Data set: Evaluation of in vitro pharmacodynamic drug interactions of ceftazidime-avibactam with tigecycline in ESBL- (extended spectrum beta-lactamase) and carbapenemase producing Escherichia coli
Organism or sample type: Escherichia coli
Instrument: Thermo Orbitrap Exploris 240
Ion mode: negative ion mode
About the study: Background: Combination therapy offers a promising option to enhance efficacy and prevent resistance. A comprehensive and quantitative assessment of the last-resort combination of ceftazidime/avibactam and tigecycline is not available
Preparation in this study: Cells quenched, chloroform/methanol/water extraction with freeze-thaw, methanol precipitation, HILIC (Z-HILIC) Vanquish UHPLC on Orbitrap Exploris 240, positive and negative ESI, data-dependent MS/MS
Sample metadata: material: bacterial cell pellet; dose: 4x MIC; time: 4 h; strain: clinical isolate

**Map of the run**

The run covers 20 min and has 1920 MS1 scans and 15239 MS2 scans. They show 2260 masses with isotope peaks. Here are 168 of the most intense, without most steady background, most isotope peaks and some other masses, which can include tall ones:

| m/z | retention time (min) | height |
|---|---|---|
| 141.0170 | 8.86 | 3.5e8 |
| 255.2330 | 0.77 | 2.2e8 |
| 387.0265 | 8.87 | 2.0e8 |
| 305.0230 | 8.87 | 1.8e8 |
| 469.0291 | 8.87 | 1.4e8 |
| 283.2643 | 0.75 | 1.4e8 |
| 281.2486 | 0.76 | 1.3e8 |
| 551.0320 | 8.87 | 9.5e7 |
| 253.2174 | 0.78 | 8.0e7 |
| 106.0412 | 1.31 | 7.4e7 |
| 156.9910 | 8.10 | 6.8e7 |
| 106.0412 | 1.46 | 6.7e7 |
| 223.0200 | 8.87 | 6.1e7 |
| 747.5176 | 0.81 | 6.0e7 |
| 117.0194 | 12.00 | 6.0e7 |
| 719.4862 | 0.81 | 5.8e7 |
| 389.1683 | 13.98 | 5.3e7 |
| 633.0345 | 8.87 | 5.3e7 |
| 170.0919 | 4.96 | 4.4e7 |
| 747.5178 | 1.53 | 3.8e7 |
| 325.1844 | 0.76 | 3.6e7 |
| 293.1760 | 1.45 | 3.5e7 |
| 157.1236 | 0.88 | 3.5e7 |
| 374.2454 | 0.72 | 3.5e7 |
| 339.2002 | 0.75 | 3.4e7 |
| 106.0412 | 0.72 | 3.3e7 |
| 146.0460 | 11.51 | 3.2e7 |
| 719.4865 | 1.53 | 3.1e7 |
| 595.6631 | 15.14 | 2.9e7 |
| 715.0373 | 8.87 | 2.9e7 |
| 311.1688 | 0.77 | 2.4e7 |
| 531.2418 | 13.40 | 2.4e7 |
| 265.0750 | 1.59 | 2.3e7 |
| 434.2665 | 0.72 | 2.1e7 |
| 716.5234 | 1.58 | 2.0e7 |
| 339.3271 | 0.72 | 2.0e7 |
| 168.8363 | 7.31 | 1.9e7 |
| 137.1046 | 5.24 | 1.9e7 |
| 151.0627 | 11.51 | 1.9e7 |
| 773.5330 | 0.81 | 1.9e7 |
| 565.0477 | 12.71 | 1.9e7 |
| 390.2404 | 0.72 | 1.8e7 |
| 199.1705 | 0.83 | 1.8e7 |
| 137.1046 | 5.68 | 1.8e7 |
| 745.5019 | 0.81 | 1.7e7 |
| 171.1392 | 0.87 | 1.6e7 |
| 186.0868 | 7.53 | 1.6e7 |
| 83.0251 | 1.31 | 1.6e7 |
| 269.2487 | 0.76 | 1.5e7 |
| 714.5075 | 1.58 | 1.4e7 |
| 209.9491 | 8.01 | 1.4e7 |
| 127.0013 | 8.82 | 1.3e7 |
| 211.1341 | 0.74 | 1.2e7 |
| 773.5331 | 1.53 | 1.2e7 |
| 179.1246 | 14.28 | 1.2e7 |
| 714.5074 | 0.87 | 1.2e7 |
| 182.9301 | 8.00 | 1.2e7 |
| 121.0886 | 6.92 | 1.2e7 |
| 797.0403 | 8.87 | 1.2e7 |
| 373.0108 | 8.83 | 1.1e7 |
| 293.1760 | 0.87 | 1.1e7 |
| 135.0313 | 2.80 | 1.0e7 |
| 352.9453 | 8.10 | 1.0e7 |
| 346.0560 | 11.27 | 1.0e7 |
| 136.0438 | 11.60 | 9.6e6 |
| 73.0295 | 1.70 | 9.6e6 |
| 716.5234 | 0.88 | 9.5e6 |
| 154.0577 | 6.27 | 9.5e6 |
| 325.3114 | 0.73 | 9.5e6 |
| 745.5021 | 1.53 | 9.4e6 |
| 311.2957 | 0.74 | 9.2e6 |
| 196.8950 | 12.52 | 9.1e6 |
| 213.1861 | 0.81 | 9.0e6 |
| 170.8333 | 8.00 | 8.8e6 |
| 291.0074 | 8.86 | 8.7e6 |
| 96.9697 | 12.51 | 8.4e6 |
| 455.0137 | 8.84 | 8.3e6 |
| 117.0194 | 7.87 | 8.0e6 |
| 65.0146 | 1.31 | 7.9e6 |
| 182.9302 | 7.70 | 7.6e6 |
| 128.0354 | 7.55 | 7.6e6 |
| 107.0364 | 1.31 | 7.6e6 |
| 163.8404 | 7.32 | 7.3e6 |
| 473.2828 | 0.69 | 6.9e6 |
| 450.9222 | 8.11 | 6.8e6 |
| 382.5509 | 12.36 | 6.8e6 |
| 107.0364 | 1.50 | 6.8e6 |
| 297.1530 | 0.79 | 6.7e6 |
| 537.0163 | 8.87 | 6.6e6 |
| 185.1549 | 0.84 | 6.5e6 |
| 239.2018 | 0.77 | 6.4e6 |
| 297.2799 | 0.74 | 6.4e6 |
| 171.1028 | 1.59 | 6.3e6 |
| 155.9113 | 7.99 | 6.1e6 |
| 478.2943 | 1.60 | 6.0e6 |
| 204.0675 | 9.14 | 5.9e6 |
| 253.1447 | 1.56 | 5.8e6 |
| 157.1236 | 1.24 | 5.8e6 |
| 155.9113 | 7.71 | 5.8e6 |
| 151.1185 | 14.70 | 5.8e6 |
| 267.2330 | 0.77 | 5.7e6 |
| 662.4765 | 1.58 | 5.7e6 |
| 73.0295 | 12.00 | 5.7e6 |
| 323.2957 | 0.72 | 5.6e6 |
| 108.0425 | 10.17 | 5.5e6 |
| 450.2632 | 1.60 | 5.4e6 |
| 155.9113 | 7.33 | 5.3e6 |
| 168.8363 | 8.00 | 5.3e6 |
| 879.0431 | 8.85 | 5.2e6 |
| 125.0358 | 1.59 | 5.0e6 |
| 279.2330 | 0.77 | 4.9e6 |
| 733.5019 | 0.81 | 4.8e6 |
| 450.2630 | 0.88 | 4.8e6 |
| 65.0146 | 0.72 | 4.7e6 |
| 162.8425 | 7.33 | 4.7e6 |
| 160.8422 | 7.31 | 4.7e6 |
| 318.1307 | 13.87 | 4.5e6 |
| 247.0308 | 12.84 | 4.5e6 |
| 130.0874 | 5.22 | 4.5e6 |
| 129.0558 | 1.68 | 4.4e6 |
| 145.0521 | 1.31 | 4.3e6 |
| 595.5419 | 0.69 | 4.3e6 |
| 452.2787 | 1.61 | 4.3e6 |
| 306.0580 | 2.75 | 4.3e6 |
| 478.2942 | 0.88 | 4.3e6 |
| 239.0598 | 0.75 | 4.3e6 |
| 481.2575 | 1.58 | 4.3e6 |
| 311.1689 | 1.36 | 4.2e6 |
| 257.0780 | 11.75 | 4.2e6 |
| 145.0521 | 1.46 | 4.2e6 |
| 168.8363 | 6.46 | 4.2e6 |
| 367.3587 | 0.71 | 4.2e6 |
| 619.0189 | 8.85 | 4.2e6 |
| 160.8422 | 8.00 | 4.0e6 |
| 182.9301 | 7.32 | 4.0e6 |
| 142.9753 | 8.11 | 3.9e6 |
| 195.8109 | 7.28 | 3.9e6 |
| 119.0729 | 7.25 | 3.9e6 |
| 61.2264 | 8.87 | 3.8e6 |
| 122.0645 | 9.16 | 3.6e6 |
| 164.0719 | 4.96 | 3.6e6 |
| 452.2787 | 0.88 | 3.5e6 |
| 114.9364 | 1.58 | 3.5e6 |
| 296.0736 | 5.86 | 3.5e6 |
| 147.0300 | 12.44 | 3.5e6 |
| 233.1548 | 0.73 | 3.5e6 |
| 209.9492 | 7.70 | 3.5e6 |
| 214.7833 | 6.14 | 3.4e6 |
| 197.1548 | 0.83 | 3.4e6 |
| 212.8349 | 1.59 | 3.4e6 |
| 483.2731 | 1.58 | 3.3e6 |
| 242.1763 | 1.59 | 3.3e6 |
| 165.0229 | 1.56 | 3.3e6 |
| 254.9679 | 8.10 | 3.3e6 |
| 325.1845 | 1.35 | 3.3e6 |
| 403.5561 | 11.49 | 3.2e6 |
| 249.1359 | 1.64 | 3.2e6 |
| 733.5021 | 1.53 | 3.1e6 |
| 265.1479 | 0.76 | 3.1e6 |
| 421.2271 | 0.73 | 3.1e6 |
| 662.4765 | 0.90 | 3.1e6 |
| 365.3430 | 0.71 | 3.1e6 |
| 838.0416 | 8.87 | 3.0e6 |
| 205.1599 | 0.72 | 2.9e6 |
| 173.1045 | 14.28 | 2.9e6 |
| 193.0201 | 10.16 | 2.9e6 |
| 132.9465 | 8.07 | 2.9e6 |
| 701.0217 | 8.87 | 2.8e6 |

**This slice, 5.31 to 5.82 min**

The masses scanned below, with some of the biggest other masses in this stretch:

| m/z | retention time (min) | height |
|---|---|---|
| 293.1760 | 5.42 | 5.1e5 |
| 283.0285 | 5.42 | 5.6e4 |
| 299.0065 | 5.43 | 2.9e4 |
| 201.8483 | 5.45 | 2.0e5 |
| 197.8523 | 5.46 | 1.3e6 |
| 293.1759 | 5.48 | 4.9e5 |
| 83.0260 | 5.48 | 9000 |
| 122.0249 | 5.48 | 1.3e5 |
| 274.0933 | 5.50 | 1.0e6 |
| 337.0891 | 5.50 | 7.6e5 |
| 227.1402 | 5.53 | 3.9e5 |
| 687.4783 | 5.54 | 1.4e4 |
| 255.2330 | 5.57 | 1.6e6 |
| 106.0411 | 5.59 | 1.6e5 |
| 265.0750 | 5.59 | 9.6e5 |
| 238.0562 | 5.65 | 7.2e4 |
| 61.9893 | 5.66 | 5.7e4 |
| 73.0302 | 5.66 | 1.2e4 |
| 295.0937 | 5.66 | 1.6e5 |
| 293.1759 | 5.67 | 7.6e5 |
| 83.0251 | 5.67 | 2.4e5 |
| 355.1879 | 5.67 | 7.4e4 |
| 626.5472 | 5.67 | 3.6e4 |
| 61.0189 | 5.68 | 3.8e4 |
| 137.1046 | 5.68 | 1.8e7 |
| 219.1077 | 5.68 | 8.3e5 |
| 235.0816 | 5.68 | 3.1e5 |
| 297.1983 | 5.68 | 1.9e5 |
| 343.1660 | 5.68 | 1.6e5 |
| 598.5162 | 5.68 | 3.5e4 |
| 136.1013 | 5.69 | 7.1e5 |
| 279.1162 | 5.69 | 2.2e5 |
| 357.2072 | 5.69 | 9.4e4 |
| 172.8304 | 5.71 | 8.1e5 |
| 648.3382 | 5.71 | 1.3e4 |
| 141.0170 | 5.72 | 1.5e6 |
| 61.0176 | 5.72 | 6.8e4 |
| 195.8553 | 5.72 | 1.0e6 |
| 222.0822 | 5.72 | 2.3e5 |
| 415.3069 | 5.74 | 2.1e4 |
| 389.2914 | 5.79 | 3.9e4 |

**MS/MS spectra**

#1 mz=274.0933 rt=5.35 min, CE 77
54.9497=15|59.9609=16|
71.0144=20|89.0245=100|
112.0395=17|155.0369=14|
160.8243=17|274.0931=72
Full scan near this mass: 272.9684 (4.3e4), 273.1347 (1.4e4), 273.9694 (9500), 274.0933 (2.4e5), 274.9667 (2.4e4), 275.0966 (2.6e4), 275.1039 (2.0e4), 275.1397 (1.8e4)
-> Ion formula C11H16NO7-; adduct and structure open.
Annotated peaks: 274.0931 C11H16NO7- (precursor); 112.0395 C5H6NO2-; 89.0245 C3H5O3-; 71.0144 C3H3O2-
Chance of each structure for C11H17NO7 [M-H]-: CC(O)=NC1C2OCC(O2)C(O)C1OC(C)C(=O)O, p=0.29; CC(=O)NC1C2COC(O2)C(O)C1OC(C)C(=O)O, p=0.12; C#CCNC(=O)COC1OC(CO)C(O)C(O)C1O, p=0.11; C=CC(=O)OCCOCCNC(=O)COCC(=O)O, p=0.06; other, p=0.42

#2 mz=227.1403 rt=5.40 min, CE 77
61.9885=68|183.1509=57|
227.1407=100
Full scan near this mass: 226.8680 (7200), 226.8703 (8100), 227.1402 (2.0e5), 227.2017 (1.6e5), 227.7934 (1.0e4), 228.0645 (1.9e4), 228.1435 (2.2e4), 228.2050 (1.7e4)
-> Ion formula C11H19N2O3-; adduct and structure open.
Annotated peaks: 227.1407 C11H19N2O3- (precursor); 183.1509 C10H19N2O- loss of CO2

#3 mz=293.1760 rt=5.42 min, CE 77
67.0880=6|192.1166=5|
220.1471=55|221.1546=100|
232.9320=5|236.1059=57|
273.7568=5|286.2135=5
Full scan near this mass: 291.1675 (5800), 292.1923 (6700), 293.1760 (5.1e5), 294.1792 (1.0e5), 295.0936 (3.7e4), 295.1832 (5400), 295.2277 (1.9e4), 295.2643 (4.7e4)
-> Formula only (level 4): ion C17H25O4-; adduct uncertain.
Annotated peaks: 236.1059 C13H16O4-•; 221.1546 C14H21O2- loss of C3H4O2; 220.1471 C14H20O2-•

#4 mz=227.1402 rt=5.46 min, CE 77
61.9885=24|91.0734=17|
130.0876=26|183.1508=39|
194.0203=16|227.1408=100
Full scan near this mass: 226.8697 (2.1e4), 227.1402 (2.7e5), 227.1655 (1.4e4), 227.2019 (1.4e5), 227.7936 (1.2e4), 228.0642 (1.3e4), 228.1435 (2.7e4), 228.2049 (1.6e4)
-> Ion formula C11H19N2O3-; adduct and structure open. Class: Carboxylic acids and derivatives.
Annotated peaks: 227.1408 C11H19N2O3- (precursor); 183.1508 C10H19N2O- loss of CO2; 130.0876 C6H12NO2- loss of C5H7NO

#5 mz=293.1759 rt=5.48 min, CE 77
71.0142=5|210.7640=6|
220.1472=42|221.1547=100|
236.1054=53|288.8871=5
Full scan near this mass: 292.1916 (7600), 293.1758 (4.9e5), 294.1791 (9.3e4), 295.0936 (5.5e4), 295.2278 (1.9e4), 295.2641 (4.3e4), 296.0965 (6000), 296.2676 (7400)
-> Precursor ion composition C17H25O4-; no structure assigned.
Annotated peaks: 236.1054 C13H16O4-•; 221.1547 C14H21O2- loss of C3H4O2; 220.1472 C14H20O2-•; 71.0142 C3H3O2-

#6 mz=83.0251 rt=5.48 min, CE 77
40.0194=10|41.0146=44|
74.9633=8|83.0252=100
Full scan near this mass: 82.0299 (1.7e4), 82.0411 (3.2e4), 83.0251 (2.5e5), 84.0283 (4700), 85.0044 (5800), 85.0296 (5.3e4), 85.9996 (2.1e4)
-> Ion formula C3H3N2O-; adduct and structure open.
Annotated peaks: 83.0252 C3H3N2O- (precursor); 40.0194 C2H2N- loss of HNCO
Chance of each structure for C3H4N2O [M-H]-: 1,3-Dihydroimidazol-2-one, O=c1[nH]cc[nH]1, p=0.28; Cyanoacetamide, N#CCC(N)=O, p=0.05; 4H-1,3-oxazol-5-imine, N=C1CN=CO1, p=0.04; other, p=0.63

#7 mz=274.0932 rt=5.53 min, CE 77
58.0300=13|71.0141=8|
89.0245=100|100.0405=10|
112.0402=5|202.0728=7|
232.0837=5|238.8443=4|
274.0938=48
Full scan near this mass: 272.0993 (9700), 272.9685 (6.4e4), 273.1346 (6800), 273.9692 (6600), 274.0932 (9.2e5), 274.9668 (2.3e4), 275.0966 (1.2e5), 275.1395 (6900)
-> C11H16NO7-; most likely C11H17NO7 as [M-H]-. No structure assigned.
Annotated peaks: 274.0938 C11H16NO7- (precursor); 232.0837 C9H14NO6- loss of C2H2O; 202.0728 C8H12NO5- loss of C3H4O2; 112.0402 C5H6NO2-; 100.0405 C4H6NO2-; 89.0245 C3H5O3-; 71.0141 C3H3O2-; 58.0300 C2H4NO-
Chance of each structure for C11H17NO7 [M-H]-: CC(O)=NC1C2OCC(O2)C(O)C1OC(C)C(=O)O, p=0.43; CC(=O)NC1C2COC(O2)C(O)C1OC(C)C(=O)O, p=0.06; other, p=0.51

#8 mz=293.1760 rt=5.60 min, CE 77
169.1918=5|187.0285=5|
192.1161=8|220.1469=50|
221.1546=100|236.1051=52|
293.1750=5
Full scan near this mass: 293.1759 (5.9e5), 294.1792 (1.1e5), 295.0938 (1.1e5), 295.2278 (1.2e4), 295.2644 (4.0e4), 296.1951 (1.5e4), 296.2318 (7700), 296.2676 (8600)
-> Formula only (level 4): ion C17H25O4-; adduct uncertain.
Annotated peaks: 293.1750 C17H25O4- (precursor); 236.1051 C13H16O4-•; 221.1546 C14H21O2- loss of C3H4O2; 220.1469 C14H20O2-•

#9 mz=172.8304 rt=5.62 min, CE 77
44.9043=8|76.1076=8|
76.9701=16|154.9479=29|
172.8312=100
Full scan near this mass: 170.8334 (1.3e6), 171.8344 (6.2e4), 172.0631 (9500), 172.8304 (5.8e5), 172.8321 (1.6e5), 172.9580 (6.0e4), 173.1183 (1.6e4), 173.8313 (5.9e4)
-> Likely inorganic or metal-containing ion.

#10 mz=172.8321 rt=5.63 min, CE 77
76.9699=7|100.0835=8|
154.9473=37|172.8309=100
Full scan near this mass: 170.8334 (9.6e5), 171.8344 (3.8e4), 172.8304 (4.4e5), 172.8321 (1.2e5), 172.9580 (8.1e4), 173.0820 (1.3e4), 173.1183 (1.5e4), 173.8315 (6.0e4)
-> Likely inorganic or metal-containing ion. This scan alone may not settle the call.

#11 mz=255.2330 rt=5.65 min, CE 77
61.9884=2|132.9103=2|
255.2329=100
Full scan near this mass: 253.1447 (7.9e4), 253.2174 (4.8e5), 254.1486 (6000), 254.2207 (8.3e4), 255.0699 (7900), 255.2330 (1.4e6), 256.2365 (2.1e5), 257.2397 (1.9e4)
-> Ion formula C16H31O2-; adduct and structure open. This scan alone may not settle the call.

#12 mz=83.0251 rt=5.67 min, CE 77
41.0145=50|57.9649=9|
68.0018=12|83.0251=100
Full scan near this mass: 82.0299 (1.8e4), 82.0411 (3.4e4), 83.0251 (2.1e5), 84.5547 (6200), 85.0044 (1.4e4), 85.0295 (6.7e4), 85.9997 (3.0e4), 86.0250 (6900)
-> C3H3N2O-; most likely C3H4N2O as [M-H]-. No structure assigned.
Annotated peaks: 83.0251 C3H3N2O- (precursor); 68.0018 C2N2O-•
Chance of each structure for C3H4N2O [M-H]-: 1,3-Dihydroimidazol-2-one, O=c1[nH]cc[nH]1, p=0.28; Cyanoacetamide, N#CCC(N)=O, p=0.05; other, p=0.67

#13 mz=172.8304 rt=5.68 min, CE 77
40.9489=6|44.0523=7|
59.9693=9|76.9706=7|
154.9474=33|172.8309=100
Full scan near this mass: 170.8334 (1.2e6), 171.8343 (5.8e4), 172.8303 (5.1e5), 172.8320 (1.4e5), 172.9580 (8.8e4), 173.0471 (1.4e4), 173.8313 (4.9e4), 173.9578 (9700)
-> Likely inorganic or metal-containing ion.

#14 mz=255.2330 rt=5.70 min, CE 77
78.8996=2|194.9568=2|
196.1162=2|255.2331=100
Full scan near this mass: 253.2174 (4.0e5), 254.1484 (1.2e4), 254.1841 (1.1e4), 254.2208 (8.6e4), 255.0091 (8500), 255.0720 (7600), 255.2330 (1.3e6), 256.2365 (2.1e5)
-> Ion formula C16H31O2-; adduct and structure open.

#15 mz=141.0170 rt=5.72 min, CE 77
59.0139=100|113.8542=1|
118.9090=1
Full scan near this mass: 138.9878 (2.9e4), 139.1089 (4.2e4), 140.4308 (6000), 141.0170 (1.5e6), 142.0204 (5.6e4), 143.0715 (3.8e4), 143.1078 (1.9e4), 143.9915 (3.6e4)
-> Tentative composition C4H6NaO4-. Another ion of the same compound would help confirm this.
Annotated peaks: 59.0139 C2H3O2- loss of C2H3NaO2

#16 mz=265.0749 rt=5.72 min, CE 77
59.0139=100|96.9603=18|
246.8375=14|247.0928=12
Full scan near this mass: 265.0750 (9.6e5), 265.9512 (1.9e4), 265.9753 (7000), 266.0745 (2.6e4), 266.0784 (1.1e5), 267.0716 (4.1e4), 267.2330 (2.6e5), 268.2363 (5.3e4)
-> Tentative composition C10H17O6S-. This scan alone may not settle the call.
Annotated peaks: 96.9603 HO4S-; 59.0139 C2H3O2-

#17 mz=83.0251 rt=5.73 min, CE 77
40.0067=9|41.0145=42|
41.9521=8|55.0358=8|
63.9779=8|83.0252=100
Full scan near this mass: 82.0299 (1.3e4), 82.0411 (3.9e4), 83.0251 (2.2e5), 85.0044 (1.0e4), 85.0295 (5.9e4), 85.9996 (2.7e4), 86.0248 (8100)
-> Ion formula C3H3N2O-; adduct and structure open.
Chance of each structure for C3H4N2O [M-H]-: 1,3-Dihydroimidazol-2-one, O=c1[nH]cc[nH]1, p=0.28; Cyanoacetamide, N#CCC(N)=O, p=0.04; 4H-1,3-oxazol-5-imine, N=C1CN=CO1, p=0.03; other, p=0.65

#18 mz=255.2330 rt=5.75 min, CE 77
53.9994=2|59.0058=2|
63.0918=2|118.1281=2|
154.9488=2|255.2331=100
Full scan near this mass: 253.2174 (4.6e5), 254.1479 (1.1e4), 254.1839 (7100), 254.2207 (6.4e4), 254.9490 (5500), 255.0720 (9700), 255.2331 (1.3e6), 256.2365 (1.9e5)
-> Ion formula C16H31O2-; adduct and structure open.

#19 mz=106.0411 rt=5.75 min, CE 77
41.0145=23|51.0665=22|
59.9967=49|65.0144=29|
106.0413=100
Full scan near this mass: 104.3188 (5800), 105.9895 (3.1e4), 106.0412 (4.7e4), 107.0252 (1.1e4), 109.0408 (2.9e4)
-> C5H4N3-; most likely C5H5N3 as [M-H]-. No structure assigned.

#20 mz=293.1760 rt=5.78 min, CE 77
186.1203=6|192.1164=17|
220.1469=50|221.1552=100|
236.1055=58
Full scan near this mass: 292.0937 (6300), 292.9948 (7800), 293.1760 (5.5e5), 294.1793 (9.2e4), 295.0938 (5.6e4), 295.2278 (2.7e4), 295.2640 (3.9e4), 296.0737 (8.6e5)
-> Formula candidates: C17H25O4- 0.87. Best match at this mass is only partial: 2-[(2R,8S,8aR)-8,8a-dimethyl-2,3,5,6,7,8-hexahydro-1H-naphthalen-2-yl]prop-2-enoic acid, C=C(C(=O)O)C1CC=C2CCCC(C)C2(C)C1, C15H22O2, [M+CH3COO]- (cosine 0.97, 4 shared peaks).

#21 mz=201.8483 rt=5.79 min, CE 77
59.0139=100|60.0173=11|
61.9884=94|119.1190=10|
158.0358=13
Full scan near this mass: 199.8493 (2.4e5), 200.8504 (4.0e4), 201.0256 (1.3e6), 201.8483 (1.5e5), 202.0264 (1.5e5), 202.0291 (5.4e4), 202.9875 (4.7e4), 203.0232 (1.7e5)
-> No formula scored well. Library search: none. The spectrum may be mixed.

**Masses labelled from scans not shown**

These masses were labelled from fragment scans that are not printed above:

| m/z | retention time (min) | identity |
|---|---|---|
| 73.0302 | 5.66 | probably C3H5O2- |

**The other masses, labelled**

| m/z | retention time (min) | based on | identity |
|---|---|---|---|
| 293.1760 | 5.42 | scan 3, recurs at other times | C17H25O4- (perhaps background, or a peak's tail) |
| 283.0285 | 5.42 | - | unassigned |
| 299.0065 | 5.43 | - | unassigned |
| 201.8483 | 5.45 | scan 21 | unassigned |
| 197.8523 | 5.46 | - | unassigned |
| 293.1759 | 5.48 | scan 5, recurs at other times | C17H25O4- (perhaps background, or a peak's tail) |
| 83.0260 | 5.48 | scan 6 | C3H3N2O- |
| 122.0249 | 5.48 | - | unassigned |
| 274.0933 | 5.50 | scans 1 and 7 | probably C11H17NO7 [M-H]- |
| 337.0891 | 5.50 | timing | probably [M+NO3]- of the molecule that gives 274.0933 (C11H17NO7) |
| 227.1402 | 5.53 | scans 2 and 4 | C11H19N2O3- |
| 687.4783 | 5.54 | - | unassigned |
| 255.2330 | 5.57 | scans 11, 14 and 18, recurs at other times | probably C16H31O2- (perhaps background, or a peak's tail) |
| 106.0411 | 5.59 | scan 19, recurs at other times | probably C5H5N3 [M-H]- (perhaps background, or a peak's tail) |
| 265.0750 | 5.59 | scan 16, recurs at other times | tentatively C10H17O6S- (perhaps background, or a peak's tail) |
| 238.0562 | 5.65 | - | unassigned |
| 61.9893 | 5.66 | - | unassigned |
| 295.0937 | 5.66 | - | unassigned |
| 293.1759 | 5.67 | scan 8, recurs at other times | C17H25O4- (perhaps background, or a peak's tail) |
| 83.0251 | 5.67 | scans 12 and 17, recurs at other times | probably C3H4N2O [M-H]- (perhaps background, or a peak's tail) |
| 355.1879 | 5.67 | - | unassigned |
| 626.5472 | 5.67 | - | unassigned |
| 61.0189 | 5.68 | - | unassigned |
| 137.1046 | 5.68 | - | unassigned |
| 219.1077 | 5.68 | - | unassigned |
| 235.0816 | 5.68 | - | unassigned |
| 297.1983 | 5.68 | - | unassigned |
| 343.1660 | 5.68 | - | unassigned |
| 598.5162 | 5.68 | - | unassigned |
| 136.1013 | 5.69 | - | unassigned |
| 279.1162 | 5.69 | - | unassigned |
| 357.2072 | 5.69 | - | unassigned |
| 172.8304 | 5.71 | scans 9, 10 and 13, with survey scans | probably an isotope peak of 170.8334 |
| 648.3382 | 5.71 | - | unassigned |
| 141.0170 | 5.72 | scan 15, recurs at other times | tentatively C4H6NaO4- (perhaps background, or a peak's tail) |
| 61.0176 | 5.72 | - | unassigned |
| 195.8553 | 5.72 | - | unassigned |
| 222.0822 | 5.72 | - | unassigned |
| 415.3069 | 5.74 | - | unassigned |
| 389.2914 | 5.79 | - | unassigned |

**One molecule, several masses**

- At 5.50 min, 2 masses probably come from one molecule, C11H17NO7: 274.0933 [M-H]- and 337.0891 [M+NO3]-.